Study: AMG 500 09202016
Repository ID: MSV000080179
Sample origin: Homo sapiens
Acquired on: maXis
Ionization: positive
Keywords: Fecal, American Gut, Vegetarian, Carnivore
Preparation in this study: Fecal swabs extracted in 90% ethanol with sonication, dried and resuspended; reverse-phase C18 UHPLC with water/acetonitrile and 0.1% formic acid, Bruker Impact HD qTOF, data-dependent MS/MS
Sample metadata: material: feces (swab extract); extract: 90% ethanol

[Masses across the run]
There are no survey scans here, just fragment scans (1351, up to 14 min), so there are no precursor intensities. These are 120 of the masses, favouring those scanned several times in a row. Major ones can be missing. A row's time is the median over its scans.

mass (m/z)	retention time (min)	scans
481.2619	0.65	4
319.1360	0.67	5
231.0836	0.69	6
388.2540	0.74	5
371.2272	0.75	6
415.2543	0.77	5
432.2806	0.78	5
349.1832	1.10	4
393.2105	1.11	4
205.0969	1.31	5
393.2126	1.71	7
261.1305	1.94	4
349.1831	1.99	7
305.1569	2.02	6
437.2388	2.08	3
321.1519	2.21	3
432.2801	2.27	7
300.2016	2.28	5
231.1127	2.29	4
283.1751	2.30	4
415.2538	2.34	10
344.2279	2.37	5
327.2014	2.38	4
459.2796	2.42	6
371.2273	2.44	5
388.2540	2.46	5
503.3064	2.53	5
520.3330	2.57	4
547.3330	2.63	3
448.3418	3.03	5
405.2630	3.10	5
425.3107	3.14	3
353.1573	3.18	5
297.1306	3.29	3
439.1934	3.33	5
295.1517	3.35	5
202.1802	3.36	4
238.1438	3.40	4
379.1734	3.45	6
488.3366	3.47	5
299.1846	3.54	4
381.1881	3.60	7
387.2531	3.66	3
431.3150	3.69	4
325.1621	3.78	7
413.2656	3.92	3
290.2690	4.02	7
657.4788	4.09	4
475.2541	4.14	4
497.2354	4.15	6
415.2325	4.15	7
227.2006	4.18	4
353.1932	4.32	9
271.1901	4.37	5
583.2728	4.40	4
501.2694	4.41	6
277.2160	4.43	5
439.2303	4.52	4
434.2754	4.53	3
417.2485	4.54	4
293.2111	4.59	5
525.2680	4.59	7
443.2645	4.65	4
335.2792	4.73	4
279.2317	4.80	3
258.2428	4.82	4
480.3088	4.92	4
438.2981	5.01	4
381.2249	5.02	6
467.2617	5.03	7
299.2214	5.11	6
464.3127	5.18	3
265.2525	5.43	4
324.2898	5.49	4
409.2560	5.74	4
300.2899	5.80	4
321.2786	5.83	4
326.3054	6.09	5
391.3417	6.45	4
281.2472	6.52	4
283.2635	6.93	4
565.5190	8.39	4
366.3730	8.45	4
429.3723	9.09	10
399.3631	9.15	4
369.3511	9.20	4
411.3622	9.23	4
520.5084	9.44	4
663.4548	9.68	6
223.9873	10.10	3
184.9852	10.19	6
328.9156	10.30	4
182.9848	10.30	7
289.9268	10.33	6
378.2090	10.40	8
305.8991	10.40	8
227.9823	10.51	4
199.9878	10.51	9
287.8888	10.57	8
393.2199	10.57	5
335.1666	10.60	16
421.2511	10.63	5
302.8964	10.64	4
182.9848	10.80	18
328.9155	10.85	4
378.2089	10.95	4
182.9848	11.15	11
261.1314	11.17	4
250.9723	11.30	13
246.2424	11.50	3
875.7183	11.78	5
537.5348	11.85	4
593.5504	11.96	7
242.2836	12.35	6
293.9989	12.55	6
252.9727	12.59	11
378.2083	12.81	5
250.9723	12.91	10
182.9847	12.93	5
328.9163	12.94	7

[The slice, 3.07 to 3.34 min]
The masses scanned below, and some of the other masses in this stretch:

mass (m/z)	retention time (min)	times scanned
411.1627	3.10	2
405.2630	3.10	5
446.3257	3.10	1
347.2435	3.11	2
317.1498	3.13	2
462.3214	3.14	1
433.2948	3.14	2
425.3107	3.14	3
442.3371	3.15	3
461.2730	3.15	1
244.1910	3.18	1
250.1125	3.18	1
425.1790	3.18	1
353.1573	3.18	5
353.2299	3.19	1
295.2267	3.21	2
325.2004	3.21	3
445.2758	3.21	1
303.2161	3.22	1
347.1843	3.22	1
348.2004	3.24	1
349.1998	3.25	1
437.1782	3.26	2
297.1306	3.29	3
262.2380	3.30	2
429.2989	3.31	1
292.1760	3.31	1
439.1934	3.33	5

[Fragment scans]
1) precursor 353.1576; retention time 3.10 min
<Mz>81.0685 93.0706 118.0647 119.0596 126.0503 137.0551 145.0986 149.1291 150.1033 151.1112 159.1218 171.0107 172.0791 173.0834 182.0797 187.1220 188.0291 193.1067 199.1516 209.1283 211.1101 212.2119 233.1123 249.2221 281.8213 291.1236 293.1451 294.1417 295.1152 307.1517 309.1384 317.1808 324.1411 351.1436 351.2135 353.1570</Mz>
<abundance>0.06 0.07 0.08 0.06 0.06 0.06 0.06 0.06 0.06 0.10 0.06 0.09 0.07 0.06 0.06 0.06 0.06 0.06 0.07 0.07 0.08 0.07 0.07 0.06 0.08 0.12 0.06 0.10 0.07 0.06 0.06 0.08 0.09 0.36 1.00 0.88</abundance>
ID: Ion formula probably C16H26NaO7+. This scan alone may not settle the call.

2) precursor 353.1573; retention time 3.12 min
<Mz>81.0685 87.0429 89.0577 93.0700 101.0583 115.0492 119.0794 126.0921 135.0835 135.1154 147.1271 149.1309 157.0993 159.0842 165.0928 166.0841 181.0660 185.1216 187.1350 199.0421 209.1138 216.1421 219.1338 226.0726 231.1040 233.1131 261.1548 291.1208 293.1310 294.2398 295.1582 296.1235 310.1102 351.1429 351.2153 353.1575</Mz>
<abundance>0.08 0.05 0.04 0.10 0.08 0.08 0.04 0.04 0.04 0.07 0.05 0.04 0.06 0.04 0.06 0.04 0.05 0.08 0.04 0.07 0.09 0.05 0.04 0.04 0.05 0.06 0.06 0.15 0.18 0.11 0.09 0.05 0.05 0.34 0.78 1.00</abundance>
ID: Ion formula probably C16H26NaO7+. This scan alone may not settle the call.

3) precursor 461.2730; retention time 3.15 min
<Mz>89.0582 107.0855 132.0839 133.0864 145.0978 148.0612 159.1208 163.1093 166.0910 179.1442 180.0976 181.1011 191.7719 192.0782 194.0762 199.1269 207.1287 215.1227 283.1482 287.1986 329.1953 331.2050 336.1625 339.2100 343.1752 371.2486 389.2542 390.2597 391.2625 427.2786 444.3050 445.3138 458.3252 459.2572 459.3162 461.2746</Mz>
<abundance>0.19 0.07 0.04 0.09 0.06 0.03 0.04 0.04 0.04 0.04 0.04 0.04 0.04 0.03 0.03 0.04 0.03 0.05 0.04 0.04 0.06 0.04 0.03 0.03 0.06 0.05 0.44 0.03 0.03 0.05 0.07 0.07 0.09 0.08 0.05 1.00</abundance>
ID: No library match. No confident formula. Low-mass fragments fit 148.0612 C6H6N5+, 107.0855 C8H11+.

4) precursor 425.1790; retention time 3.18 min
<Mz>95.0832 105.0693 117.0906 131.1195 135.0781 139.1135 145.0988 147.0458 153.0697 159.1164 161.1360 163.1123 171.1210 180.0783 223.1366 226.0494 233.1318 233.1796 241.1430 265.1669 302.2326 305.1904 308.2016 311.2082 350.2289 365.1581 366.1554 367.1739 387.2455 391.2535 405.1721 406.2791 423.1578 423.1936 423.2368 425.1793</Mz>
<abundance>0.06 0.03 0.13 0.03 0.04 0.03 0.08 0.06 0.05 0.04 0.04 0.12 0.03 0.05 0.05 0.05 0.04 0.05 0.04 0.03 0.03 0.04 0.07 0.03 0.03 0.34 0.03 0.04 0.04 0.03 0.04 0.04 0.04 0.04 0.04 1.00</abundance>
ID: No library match. No confident formula. Precursor loses HF to 405.1721. Low-mass fragments fit 159.1164 C12H15+, 153.0697 C12H9+, 117.0906 C6H13O2+, 105.0693 C8H9+.

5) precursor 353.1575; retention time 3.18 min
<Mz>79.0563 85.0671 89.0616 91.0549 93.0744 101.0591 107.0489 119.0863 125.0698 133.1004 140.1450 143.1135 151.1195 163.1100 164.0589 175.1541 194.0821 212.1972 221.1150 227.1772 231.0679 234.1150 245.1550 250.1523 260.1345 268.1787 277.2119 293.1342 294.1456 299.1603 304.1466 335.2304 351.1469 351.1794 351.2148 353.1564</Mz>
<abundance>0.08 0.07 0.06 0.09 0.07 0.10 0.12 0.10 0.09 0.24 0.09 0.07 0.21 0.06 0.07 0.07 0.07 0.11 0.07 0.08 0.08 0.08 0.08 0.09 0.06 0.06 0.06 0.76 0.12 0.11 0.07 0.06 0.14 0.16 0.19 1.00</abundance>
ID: Ion C16H26NaO7+, likely [M+Na]+ of C16H26O7; structure open. This scan alone may not settle the call.

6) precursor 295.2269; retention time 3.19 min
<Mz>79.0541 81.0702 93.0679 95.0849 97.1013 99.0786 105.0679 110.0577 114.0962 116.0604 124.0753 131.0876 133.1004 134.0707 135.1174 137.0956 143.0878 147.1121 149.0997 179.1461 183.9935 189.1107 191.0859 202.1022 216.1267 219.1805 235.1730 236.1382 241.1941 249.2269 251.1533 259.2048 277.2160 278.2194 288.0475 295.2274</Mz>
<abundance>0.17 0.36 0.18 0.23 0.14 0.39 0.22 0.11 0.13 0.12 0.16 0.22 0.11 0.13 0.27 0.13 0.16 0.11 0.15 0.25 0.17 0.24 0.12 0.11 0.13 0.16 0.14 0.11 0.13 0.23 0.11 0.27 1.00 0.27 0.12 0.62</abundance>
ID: Ion formula C18H31O3+; adduct and structure open. Much of the strong signal is not assigned to this ion.

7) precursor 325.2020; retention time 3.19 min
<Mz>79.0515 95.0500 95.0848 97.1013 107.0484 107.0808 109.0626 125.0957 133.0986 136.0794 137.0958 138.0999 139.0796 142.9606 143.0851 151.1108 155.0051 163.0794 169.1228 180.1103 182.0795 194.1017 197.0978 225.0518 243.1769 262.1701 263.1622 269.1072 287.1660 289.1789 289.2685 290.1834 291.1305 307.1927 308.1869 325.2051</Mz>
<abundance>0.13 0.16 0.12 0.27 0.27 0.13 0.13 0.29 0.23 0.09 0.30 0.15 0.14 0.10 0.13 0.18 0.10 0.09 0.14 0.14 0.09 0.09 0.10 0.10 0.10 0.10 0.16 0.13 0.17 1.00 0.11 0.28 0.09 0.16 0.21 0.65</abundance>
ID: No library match. No confident formula. Precursor loses 2 H2O to 289.1789. Low-mass fragments fit 151.1108 C10H15O+, 137.0958 C9H13O+, 125.0957 C8H13O+, 107.0484 C7H7O+, 97.1013 C7H13+.

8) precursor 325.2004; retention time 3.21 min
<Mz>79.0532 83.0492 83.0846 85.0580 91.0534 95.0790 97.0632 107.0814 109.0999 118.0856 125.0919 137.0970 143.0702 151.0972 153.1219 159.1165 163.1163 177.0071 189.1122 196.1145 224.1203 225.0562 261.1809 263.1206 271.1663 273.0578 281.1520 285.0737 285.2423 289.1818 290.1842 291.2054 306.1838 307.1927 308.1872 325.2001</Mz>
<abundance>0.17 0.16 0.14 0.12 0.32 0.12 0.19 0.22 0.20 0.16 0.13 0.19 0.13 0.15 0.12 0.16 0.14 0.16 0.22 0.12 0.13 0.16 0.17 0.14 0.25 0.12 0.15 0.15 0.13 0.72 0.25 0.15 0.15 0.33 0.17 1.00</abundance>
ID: Ion formula probably C18H29O5+.

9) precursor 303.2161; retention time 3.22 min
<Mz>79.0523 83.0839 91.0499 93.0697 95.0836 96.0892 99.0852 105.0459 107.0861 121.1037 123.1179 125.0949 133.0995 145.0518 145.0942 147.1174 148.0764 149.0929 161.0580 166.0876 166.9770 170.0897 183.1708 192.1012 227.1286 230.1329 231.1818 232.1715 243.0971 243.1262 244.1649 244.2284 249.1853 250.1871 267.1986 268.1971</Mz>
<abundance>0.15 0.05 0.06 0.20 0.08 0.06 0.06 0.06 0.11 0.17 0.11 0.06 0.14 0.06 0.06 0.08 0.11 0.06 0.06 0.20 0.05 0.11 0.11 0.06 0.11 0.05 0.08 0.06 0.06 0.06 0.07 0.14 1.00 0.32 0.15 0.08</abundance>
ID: Ion formula C16H31O5+; adduct and structure open.

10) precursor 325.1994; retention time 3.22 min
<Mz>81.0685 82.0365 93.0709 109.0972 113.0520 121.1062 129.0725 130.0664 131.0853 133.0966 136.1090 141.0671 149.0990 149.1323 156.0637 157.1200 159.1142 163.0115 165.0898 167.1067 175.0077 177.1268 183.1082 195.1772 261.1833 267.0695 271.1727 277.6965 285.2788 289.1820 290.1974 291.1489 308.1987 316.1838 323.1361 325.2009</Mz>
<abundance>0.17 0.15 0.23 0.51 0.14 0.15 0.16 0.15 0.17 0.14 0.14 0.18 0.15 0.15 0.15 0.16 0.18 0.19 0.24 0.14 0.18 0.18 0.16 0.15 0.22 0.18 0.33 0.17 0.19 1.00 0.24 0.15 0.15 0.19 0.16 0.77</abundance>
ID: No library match. No confident formula. Precursor loses CH2O2 + H2O to 261.1833. Low-mass fragments fit 149.1323 C11H17+, 133.0966 C5H13N2O2+, 131.0853 C10H11+.

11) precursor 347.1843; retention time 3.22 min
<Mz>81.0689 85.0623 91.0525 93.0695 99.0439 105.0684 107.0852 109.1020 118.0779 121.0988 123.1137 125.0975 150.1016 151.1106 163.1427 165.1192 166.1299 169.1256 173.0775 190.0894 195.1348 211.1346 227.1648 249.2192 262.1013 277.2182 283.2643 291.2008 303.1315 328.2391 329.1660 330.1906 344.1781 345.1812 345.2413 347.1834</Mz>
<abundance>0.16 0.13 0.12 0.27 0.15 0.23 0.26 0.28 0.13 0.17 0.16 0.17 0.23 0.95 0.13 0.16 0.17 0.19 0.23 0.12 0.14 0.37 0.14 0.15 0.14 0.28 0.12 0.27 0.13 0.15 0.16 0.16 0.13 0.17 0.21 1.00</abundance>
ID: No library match. No confident formula. Low-mass fragments fit 150.1016 C8H12N3+, 107.0852 C8H11+, 99.0439 C5H7O2+, 93.0695 C7H9+.

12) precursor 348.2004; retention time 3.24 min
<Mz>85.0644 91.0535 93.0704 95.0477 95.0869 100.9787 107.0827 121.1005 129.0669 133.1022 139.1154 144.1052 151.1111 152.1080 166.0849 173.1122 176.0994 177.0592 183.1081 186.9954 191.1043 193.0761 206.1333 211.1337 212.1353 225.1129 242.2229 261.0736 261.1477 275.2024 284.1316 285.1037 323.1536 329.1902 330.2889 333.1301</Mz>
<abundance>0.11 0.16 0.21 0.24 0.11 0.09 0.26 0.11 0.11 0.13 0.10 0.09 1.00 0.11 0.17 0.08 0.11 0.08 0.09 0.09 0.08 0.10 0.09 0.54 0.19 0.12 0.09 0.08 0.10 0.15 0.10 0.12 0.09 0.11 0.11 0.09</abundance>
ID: Ion formula probably C16H30NO7+. This ion alone may not settle the call.

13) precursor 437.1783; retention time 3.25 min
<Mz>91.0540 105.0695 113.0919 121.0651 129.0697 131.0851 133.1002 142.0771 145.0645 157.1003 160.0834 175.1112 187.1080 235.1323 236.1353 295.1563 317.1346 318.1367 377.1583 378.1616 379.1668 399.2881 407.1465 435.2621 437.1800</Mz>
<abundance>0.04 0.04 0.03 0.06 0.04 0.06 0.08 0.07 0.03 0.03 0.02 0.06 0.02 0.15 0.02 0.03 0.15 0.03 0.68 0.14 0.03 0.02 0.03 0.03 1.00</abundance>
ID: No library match. No confident formula. Low-mass fragments fit 133.1002 C10H13+, 131.0851 C10H11+, 129.0697 C10H9+, 105.0695 C8H9+, 91.0540 C7H7+.

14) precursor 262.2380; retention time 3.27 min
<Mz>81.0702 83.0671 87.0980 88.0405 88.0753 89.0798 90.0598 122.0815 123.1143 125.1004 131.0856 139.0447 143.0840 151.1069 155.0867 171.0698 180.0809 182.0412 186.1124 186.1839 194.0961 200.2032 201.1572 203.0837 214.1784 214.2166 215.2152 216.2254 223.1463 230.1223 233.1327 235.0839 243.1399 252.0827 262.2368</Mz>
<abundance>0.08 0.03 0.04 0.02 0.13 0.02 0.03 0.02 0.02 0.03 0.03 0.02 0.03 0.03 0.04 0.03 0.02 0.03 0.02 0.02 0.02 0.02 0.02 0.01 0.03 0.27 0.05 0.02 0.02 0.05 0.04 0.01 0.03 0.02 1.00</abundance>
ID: Fragments: 214.2166 C13H28NO+, 186.1839 C11H24NO+, 88.0753 C4H10NO+, 81.0702 C6H9+. Ion formula probably C14H32NO3+.

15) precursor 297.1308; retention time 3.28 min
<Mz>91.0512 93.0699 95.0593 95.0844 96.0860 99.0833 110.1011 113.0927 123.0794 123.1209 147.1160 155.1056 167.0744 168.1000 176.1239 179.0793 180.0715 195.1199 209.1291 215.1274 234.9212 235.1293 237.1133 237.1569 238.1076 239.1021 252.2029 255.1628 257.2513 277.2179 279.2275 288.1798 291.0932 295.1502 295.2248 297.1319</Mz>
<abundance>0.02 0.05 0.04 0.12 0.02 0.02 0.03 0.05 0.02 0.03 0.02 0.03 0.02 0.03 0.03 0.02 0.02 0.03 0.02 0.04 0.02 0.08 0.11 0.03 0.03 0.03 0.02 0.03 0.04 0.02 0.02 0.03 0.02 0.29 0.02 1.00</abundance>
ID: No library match. No confident formula. Low-mass fragments fit 147.1160 C11H15+, 93.0699 C7H9+.

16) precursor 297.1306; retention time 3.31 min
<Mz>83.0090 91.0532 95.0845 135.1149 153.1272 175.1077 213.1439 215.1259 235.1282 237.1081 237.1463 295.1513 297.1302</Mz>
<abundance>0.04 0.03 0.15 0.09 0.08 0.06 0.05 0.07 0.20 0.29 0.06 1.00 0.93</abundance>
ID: Ion formula C13H22NaO6+; adduct and structure open. This scan alone may not settle the call.

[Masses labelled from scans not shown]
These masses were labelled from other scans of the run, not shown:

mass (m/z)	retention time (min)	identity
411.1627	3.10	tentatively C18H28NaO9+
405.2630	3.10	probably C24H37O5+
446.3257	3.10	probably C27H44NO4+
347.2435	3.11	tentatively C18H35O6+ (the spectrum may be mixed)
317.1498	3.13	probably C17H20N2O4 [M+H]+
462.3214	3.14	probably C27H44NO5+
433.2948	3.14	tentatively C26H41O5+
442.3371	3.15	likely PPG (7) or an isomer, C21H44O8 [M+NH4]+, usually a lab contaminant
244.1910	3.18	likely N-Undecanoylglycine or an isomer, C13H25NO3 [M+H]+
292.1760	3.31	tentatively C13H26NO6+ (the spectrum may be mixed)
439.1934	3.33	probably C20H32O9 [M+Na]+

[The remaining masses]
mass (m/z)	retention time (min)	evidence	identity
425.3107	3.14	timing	probably [M+H]+ of the molecule that gives 442.3371 (likely PPG (7) or an isomer), usually a lab contaminant
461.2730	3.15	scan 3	no label
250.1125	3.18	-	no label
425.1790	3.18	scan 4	no label
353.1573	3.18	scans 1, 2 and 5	probably C16H26O7 [M+Na]+
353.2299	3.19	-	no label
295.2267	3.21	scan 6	probably C18H31O3+ (the spectrum may be mixed)
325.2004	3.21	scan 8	tentatively C18H29O5+
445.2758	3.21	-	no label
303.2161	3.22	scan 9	probably C16H31O5+
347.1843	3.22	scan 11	no label
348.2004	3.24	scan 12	tentatively C16H30NO7+
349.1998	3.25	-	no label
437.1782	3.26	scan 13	no label
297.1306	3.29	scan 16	probably C13H22NaO6+
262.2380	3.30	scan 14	tentatively C14H32NO3+
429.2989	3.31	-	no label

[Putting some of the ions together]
- At 3.15 min, 2 masses probably come from one molecule, likely PPG (7) or an isomer (C21H44O8), usually a lab contaminant: 442.3371 [M+NH4]+ and 425.3107 [M+H]+.